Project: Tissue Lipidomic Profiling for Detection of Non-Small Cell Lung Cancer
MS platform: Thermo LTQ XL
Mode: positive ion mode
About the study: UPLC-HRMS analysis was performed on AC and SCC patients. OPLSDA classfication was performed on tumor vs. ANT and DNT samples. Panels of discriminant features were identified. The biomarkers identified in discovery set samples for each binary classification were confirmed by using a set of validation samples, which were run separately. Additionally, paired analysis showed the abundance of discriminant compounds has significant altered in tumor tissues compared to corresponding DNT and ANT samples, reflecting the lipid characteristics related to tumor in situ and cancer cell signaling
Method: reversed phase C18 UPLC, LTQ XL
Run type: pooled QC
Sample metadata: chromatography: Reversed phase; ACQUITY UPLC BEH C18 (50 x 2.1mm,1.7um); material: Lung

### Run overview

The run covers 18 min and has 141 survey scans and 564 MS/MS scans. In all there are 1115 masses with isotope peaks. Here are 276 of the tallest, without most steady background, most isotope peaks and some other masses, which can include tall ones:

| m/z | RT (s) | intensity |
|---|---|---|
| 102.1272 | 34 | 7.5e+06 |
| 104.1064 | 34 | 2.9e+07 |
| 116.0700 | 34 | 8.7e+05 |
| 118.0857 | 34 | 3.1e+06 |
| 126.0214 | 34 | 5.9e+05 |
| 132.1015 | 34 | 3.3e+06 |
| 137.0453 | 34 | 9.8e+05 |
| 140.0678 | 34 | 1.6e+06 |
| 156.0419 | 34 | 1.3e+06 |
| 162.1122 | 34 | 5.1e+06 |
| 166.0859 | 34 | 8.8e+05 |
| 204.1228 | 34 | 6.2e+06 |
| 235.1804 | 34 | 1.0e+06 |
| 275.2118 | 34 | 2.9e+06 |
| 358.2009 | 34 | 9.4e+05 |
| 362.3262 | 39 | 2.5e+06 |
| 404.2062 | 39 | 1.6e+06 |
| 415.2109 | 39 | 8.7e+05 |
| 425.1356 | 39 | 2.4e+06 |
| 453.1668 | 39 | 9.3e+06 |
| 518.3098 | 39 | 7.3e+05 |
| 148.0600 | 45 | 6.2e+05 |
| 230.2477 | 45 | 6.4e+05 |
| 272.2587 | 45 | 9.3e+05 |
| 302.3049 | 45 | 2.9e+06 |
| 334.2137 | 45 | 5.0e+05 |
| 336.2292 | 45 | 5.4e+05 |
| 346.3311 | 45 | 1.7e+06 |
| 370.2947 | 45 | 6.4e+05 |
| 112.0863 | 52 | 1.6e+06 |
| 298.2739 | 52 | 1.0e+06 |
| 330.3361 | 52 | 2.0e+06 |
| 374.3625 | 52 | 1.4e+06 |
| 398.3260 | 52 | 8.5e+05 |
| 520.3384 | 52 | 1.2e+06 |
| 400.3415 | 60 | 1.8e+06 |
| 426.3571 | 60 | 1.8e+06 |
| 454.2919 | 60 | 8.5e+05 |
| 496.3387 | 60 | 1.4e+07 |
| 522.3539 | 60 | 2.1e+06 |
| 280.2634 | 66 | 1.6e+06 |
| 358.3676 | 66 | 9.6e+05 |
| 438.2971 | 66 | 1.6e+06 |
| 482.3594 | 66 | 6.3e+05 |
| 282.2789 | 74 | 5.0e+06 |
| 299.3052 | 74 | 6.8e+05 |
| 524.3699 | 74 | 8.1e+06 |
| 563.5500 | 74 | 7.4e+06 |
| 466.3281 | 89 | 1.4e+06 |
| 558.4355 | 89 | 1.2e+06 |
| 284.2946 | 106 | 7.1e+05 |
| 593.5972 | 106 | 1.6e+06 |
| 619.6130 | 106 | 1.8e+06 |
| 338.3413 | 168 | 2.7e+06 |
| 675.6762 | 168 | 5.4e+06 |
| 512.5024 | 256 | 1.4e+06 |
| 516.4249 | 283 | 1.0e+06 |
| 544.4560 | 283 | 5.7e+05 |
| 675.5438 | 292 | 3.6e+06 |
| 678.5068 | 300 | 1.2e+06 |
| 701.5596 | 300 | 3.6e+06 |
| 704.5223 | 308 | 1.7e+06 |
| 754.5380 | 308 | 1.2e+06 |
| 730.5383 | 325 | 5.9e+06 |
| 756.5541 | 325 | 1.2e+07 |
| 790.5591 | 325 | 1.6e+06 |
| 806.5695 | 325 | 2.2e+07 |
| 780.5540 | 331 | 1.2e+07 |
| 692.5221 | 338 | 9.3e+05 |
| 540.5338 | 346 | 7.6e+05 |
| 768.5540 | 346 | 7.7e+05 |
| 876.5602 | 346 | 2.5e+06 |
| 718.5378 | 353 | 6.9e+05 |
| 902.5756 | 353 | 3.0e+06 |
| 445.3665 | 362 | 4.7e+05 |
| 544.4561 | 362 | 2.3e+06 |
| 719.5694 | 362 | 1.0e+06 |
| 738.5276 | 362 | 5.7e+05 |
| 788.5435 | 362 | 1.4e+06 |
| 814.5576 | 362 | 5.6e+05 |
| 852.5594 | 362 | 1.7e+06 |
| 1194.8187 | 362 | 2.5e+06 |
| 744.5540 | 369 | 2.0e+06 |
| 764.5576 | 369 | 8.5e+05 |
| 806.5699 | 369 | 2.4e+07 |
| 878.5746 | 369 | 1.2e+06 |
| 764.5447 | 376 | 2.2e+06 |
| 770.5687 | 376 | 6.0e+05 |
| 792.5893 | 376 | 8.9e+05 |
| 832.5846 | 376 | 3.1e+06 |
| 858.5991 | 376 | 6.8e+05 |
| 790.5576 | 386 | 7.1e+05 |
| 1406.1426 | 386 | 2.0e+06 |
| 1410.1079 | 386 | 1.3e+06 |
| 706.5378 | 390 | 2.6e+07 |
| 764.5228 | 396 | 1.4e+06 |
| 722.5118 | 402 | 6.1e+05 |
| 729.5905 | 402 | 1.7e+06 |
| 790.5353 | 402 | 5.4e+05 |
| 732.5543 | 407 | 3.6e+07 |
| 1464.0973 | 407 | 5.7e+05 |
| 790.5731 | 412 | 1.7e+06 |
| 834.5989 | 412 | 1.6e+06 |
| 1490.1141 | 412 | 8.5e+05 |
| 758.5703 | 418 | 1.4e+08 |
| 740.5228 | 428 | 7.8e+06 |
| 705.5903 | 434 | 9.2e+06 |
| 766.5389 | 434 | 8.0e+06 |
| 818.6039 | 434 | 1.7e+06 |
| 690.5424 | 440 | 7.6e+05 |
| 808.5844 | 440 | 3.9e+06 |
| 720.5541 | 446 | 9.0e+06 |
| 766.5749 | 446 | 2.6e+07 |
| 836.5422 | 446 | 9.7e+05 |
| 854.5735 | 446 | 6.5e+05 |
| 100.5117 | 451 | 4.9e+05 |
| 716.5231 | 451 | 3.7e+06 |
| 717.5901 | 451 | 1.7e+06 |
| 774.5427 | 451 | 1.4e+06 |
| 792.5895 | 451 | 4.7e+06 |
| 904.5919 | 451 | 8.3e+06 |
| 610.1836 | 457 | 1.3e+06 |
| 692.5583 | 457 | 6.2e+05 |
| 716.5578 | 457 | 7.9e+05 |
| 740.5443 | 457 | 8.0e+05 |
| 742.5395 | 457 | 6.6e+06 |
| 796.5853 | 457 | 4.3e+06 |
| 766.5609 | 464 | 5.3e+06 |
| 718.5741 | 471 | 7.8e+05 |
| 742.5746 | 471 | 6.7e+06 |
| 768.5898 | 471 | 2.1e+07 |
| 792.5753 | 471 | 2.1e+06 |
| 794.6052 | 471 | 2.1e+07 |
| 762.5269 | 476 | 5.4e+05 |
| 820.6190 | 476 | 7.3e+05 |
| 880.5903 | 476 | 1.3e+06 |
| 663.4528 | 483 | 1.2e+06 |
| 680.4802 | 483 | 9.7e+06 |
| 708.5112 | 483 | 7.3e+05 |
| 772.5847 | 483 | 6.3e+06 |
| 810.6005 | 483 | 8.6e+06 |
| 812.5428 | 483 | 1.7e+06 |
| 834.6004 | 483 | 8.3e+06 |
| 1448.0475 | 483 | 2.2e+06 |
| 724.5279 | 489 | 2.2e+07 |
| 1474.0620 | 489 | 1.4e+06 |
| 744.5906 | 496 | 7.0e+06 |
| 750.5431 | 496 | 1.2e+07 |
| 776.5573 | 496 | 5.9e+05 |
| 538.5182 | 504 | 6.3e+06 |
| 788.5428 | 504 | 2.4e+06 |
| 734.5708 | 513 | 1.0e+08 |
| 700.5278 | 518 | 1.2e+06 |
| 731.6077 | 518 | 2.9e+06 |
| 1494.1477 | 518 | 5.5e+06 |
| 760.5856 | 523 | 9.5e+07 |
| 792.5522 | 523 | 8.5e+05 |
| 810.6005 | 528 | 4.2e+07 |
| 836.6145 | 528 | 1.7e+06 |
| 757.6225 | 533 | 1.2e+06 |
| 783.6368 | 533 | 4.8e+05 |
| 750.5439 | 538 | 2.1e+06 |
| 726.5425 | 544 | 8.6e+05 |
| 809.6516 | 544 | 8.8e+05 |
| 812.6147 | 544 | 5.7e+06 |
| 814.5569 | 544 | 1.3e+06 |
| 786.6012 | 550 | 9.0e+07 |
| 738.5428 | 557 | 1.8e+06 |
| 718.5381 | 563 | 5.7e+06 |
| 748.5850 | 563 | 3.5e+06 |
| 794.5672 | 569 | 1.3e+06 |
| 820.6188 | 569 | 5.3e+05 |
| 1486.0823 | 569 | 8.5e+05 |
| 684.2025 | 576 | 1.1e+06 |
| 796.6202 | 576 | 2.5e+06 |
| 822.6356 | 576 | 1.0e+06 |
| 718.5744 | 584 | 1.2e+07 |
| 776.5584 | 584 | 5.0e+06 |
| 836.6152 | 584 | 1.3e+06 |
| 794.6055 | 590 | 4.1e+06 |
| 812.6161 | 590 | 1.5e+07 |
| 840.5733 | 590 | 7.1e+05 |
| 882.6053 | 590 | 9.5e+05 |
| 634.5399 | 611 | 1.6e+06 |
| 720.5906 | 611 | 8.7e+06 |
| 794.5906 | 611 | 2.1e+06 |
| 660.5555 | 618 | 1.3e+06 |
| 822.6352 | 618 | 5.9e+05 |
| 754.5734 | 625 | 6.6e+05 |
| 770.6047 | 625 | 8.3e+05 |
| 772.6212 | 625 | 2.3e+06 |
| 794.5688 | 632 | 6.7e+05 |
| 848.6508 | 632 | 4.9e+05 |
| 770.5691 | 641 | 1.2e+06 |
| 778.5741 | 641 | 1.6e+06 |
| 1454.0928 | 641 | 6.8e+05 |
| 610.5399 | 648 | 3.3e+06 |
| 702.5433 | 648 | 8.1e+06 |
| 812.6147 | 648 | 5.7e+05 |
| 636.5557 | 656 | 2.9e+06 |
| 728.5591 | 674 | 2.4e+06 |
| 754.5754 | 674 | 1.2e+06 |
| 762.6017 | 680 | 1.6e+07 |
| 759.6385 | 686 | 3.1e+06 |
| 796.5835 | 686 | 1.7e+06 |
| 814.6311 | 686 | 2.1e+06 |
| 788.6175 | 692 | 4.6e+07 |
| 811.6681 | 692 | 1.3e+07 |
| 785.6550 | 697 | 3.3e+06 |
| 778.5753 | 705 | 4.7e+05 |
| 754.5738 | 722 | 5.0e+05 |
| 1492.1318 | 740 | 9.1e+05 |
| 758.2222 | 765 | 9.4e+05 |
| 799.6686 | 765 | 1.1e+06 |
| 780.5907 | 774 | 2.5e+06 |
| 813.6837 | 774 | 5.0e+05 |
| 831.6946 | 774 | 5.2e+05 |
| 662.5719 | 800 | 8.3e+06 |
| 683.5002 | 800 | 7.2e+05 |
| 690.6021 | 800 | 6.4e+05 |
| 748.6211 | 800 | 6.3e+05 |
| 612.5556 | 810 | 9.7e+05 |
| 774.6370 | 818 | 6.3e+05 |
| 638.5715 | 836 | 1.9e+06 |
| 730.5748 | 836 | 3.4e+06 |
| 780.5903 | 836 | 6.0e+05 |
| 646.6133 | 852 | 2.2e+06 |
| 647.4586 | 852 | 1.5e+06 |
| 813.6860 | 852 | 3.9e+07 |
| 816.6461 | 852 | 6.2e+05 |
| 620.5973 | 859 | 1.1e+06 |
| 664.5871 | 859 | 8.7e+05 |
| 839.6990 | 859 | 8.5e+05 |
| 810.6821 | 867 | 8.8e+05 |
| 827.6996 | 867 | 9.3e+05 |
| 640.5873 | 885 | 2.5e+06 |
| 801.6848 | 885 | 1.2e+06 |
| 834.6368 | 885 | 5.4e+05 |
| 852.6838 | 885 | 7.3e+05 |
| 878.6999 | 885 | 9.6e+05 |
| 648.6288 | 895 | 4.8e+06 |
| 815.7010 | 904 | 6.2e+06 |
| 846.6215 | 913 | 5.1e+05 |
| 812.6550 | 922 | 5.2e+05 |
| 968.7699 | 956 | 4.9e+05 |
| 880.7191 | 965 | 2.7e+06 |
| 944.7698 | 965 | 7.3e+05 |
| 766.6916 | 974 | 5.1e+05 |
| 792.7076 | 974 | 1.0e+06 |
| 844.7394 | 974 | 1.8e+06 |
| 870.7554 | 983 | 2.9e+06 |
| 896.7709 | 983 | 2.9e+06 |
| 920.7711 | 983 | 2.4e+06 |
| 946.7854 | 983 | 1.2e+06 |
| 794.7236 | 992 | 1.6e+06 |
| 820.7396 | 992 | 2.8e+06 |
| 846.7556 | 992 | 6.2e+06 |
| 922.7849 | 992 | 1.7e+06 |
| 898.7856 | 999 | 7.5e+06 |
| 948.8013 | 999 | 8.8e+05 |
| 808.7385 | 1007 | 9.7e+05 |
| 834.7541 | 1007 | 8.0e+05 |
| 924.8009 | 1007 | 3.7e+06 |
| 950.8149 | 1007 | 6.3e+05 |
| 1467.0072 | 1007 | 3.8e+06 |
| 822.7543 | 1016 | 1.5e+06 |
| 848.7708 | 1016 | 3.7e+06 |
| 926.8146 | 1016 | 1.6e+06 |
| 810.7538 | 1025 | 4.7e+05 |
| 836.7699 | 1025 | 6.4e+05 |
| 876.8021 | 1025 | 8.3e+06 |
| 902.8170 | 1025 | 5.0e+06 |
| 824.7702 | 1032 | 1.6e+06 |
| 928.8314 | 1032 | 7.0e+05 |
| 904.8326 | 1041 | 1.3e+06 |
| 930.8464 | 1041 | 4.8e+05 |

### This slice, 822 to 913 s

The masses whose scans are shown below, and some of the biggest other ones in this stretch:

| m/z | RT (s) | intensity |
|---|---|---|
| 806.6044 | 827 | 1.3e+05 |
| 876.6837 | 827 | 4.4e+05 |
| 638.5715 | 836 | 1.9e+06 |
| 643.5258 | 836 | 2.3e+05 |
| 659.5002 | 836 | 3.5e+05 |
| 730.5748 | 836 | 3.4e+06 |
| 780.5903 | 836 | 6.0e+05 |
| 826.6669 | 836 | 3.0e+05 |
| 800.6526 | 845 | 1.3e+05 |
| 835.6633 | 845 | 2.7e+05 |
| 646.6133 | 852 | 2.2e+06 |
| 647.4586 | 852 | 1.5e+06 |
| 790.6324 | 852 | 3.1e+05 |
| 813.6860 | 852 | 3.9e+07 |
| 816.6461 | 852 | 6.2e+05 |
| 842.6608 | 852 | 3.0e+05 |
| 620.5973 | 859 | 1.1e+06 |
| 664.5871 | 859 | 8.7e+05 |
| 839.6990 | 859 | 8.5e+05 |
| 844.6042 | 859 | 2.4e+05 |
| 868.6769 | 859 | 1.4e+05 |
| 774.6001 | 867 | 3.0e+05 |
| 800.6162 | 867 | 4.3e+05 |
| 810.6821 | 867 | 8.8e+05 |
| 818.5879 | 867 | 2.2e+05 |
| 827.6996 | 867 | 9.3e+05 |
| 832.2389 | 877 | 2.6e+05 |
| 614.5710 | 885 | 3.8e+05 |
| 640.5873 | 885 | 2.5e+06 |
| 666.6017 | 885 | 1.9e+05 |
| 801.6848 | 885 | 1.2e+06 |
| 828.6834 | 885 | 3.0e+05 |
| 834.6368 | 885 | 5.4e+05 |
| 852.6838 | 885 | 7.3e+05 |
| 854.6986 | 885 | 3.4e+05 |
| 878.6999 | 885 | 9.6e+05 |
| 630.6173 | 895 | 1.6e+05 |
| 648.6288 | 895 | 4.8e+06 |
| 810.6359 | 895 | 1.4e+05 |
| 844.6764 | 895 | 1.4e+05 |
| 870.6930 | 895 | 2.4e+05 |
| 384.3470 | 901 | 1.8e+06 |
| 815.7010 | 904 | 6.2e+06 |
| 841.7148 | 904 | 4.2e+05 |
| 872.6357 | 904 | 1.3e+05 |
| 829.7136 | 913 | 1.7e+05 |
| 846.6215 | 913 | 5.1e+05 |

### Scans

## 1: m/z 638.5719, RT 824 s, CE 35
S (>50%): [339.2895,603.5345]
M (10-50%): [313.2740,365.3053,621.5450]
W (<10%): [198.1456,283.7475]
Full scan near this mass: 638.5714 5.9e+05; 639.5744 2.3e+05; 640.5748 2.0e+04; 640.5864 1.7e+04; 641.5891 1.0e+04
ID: diacylglycerol; DG 18:1_18:1; C39H72O5; [M+NH4]+. Double-bond positions are not determined.
Annotated peaks: 621.5450 C39H73O5+ loss of NH3 | 603.5345 C39H71O4+ loss of H2O + NH3 | 365.3053 C23H41O3+ | 339.2895 C21H39O3+ | 313.2740 C19H37O3+

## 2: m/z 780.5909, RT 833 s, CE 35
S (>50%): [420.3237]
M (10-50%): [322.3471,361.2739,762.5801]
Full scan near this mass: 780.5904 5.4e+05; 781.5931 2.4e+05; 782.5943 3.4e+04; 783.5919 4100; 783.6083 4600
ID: Tentative composition C45H83NO7P+.
Annotated peaks: 762.5801 C45H81NO6P+ loss of H2O | 420.3237 C22H47NO4P+ | 361.2739 C23H37O3+ | 322.3471 C22H44N+

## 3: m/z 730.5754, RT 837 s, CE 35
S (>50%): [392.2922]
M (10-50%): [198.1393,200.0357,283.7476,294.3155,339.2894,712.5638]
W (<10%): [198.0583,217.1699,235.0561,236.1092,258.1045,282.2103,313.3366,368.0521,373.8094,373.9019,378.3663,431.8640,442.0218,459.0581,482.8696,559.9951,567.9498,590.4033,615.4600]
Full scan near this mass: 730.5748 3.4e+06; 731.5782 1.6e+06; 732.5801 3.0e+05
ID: The ion is C41H81NO7P+. Class: Glycerophospholipids. This scan alone may not settle the call.
Annotated peaks: 712.5638 C41H79NO6P+ loss of H2O | 392.2922 C20H43NO4P+ | 339.2894 C21H39O3+ | 294.3155 C20H40N+ | 198.1393 C15H18+•

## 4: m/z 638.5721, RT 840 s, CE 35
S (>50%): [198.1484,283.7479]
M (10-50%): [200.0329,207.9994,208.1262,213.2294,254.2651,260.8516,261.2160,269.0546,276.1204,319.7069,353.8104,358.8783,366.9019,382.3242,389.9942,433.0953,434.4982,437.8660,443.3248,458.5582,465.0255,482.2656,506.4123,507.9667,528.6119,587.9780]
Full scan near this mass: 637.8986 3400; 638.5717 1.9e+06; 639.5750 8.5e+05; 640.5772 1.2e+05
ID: Tentative composition C39H76NO5+. Much of the strong signal is not assigned to this ion.

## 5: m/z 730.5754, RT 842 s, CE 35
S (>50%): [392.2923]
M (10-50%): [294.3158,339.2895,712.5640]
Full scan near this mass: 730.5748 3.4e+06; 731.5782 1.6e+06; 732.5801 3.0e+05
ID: The ion is C41H81NO7P+. Class: Glycerophospholipids.
Annotated peaks: 712.5640 C41H79NO6P+ loss of H2O | 392.2923 C20H43NO4P+ | 339.2895 C21H39O3+ | 294.3158 C20H40N+

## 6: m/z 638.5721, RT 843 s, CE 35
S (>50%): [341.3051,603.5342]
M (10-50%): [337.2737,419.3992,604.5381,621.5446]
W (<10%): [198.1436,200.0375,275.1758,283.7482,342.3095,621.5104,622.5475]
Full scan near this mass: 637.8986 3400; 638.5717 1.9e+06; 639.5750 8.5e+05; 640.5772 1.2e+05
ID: The fragments point to diacylglycerol: DG 18:0_18:2, C39H72O5, [M+NH4]+.
Annotated peaks: 621.5446 C39H73O5+ loss of NH3 | 603.5342 C39H71O4+ loss of H2O + NH3 | 341.3051 C21H41O3+ | 337.2737 C21H37O3+

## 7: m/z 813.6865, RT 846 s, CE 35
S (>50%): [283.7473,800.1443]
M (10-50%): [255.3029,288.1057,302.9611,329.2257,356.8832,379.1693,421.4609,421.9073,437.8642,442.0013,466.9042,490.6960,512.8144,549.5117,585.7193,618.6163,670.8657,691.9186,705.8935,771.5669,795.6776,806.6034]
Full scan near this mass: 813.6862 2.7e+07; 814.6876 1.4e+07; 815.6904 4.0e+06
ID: The ion is C47H94N2O6P+. This scan alone may not settle the call. Much of the strong signal is not assigned to this ion.

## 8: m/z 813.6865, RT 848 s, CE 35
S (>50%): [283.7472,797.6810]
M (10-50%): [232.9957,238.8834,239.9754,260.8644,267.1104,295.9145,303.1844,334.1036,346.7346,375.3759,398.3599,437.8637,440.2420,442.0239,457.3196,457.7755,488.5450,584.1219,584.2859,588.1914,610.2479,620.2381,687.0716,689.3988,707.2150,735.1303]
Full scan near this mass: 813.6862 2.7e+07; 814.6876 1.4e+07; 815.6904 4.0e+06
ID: The ion is C47H94N2O6P+. This scan alone may not settle the call. Much of the strong signal is not assigned to this ion.

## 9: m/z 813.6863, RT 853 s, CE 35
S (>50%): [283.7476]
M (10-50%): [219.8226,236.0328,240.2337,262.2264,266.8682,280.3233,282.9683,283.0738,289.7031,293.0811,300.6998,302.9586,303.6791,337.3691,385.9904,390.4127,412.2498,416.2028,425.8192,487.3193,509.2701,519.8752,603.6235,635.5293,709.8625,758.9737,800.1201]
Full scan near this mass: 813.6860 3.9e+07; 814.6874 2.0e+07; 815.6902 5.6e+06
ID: The ion is C47H94N2O6P+. This scan alone may not settle the call. Much of the strong signal is not assigned to this ion.

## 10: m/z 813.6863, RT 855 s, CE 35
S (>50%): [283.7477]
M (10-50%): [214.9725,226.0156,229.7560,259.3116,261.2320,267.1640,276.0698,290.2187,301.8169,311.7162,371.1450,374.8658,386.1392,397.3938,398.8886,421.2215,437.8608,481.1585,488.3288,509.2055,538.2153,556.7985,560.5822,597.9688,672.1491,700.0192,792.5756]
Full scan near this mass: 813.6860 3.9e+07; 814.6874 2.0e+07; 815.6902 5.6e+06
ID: The ion is C47H94N2O6P+. This scan alone may not settle the call. Much of the strong signal is not assigned to this ion.

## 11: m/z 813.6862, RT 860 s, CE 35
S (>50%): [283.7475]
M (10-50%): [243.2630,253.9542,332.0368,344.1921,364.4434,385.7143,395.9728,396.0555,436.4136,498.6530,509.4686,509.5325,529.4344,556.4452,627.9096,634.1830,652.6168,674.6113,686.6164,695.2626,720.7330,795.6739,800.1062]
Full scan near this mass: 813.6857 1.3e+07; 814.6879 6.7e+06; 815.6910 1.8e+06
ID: The ion is C47H94N2O6P+. This scan alone may not settle the call.

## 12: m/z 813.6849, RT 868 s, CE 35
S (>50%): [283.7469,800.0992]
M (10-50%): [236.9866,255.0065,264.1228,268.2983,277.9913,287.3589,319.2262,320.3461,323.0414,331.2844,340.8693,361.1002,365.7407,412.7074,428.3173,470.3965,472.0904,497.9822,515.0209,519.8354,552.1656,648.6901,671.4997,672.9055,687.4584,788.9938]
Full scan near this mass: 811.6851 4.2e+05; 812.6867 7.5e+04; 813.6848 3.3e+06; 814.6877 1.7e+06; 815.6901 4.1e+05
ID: The ion is C47H94N2O6P+. This scan alone may not settle the call. Much of the strong signal is not assigned to this ion.

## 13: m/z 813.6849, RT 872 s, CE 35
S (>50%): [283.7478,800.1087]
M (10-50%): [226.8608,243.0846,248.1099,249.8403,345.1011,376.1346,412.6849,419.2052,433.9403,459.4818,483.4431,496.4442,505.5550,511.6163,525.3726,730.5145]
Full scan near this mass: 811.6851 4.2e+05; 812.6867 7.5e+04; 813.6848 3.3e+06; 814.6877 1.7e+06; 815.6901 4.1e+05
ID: The ion is C47H94N2O6P+. This scan alone may not settle the call. Much of the strong signal is not assigned to this ion.

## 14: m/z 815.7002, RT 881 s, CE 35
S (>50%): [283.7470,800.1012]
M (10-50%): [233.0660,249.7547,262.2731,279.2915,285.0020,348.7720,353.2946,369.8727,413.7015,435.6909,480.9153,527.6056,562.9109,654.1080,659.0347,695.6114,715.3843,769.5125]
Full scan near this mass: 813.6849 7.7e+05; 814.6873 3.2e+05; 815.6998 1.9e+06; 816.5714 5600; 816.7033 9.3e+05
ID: Tentative composition C47H96N2O6P+. Much of the strong signal is not assigned to this ion.

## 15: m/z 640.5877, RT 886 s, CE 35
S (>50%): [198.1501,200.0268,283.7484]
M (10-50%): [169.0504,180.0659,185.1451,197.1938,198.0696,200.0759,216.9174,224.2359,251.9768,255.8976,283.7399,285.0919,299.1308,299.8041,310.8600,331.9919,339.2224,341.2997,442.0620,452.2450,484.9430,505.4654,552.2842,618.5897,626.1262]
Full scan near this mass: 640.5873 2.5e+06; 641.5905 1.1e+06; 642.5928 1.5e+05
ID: Tentative composition C39H78NO5+. Much of the strong signal is not assigned to this ion.

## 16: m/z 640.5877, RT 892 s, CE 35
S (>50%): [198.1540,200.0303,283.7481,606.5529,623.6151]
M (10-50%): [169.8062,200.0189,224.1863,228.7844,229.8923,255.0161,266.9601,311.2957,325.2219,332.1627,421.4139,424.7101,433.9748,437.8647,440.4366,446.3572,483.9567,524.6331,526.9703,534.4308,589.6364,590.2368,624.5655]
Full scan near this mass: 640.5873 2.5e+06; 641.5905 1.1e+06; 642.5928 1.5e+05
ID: Tentative composition C39H78NO5+. Much of the strong signal is not assigned to this ion.

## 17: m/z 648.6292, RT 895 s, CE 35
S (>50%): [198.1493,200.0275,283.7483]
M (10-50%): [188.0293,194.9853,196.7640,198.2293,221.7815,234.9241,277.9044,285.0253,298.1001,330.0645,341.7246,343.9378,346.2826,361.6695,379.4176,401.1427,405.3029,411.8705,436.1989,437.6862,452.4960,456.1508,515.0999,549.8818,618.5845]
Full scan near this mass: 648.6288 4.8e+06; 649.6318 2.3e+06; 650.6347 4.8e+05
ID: The ion is C42H82NO3+. This scan alone may not settle the call. Much of the strong signal is not assigned to this ion.

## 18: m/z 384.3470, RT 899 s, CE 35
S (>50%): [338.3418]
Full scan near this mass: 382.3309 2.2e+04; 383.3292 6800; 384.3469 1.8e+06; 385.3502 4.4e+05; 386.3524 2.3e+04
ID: Tentative composition C23H46NO3+. This scan alone may not settle the call.
Annotated peaks: 338.3418 C22H44NO+ loss of CH2O2

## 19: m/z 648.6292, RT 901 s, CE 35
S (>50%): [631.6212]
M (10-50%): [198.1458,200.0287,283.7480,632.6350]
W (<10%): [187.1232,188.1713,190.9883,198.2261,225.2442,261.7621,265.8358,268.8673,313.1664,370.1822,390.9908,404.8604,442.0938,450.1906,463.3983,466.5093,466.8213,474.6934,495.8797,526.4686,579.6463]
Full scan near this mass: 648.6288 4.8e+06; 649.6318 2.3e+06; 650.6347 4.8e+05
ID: The ion is C42H82NO3+. This scan alone may not settle the call.

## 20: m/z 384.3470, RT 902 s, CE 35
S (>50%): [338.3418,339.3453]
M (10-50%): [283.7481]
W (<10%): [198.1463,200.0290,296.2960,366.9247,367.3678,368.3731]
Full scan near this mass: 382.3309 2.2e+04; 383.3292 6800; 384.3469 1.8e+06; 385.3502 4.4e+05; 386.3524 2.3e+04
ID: Tentative composition C23H46NO3+. Much of the strong signal is not assigned to this ion.

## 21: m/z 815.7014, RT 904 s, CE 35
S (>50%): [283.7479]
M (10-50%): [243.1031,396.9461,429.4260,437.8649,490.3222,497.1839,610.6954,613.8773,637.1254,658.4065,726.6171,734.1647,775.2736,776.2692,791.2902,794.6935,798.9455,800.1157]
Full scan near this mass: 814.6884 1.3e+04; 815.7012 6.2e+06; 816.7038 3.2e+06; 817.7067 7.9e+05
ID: The ion is C47H96N2O6P+. This scan alone may not settle the call. Much of the strong signal is not assigned to this ion.

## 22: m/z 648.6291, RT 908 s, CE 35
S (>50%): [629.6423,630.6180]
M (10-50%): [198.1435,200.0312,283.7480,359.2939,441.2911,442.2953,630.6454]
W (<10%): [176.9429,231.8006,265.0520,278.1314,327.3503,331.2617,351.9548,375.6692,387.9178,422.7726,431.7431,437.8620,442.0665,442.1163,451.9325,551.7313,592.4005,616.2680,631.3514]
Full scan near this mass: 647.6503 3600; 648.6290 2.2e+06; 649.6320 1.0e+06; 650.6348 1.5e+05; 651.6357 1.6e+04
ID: Tentative composition C42H82NO3+. Much of the strong signal is not assigned to this ion.

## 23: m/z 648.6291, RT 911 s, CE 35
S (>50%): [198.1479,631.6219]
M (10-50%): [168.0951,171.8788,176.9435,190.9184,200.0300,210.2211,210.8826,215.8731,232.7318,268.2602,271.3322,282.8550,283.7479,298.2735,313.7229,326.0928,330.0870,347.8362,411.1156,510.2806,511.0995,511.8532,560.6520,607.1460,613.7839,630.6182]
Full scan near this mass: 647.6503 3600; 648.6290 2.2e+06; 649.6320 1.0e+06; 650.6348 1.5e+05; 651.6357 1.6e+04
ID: Tentative composition C42H82NO3+. Much of the strong signal is not assigned to this ion.

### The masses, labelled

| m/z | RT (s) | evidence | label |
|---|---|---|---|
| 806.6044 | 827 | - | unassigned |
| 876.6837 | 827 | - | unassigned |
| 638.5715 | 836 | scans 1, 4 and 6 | DG 18:1_18:1, C39H72O5 [M+NH4]+ |
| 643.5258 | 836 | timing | probably [M+Na]+ of the molecule that gives 638.5715 (DG 18:1_18:1) |
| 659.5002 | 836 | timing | probably [M+K]+ of the molecule that gives 638.5715 (DG 18:1_18:1) |
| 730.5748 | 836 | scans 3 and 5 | probably C41H81NO7P+ |
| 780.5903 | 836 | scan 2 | tentatively C45H83NO7P+ |
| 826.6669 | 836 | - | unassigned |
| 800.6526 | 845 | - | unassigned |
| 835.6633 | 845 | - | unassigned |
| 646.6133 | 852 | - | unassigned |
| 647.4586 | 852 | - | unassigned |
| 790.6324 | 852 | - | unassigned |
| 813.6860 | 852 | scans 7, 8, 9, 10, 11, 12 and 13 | probably C47H94N2O6P+ (the spectrum may be mixed) |
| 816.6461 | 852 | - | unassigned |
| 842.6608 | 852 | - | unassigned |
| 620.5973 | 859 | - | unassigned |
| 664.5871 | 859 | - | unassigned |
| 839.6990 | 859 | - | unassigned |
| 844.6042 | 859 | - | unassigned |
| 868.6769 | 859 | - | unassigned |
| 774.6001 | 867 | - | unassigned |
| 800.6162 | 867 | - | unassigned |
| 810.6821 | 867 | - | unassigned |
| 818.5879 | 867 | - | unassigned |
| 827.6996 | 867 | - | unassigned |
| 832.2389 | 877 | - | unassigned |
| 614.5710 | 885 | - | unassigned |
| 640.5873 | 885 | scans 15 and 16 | tentatively C39H78NO5+ (the spectrum may be mixed) |
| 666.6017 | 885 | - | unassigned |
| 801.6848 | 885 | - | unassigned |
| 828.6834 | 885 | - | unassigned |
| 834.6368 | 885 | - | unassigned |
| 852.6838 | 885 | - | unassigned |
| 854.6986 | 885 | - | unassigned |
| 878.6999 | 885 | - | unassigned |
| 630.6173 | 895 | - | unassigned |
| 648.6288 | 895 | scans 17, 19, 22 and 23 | probably C42H82NO3+ (the spectrum may be mixed) |
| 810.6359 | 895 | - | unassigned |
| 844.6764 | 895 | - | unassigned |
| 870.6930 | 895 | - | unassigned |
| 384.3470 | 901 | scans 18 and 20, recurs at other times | tentatively C23H46NO3+ (perhaps background, or a peak's tail) |
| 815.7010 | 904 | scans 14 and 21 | tentatively C47H96N2O6P+ (the spectrum may be mixed) |
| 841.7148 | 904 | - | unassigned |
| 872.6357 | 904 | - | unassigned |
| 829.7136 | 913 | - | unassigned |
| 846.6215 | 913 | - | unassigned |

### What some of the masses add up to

- At 836 s, 3 masses probably come from one molecule, DG 18:1_18:1 (C39H72O5): 638.5715 [M+NH4]+, 643.5258 [M+Na]+ and 659.5002 [M+K]+.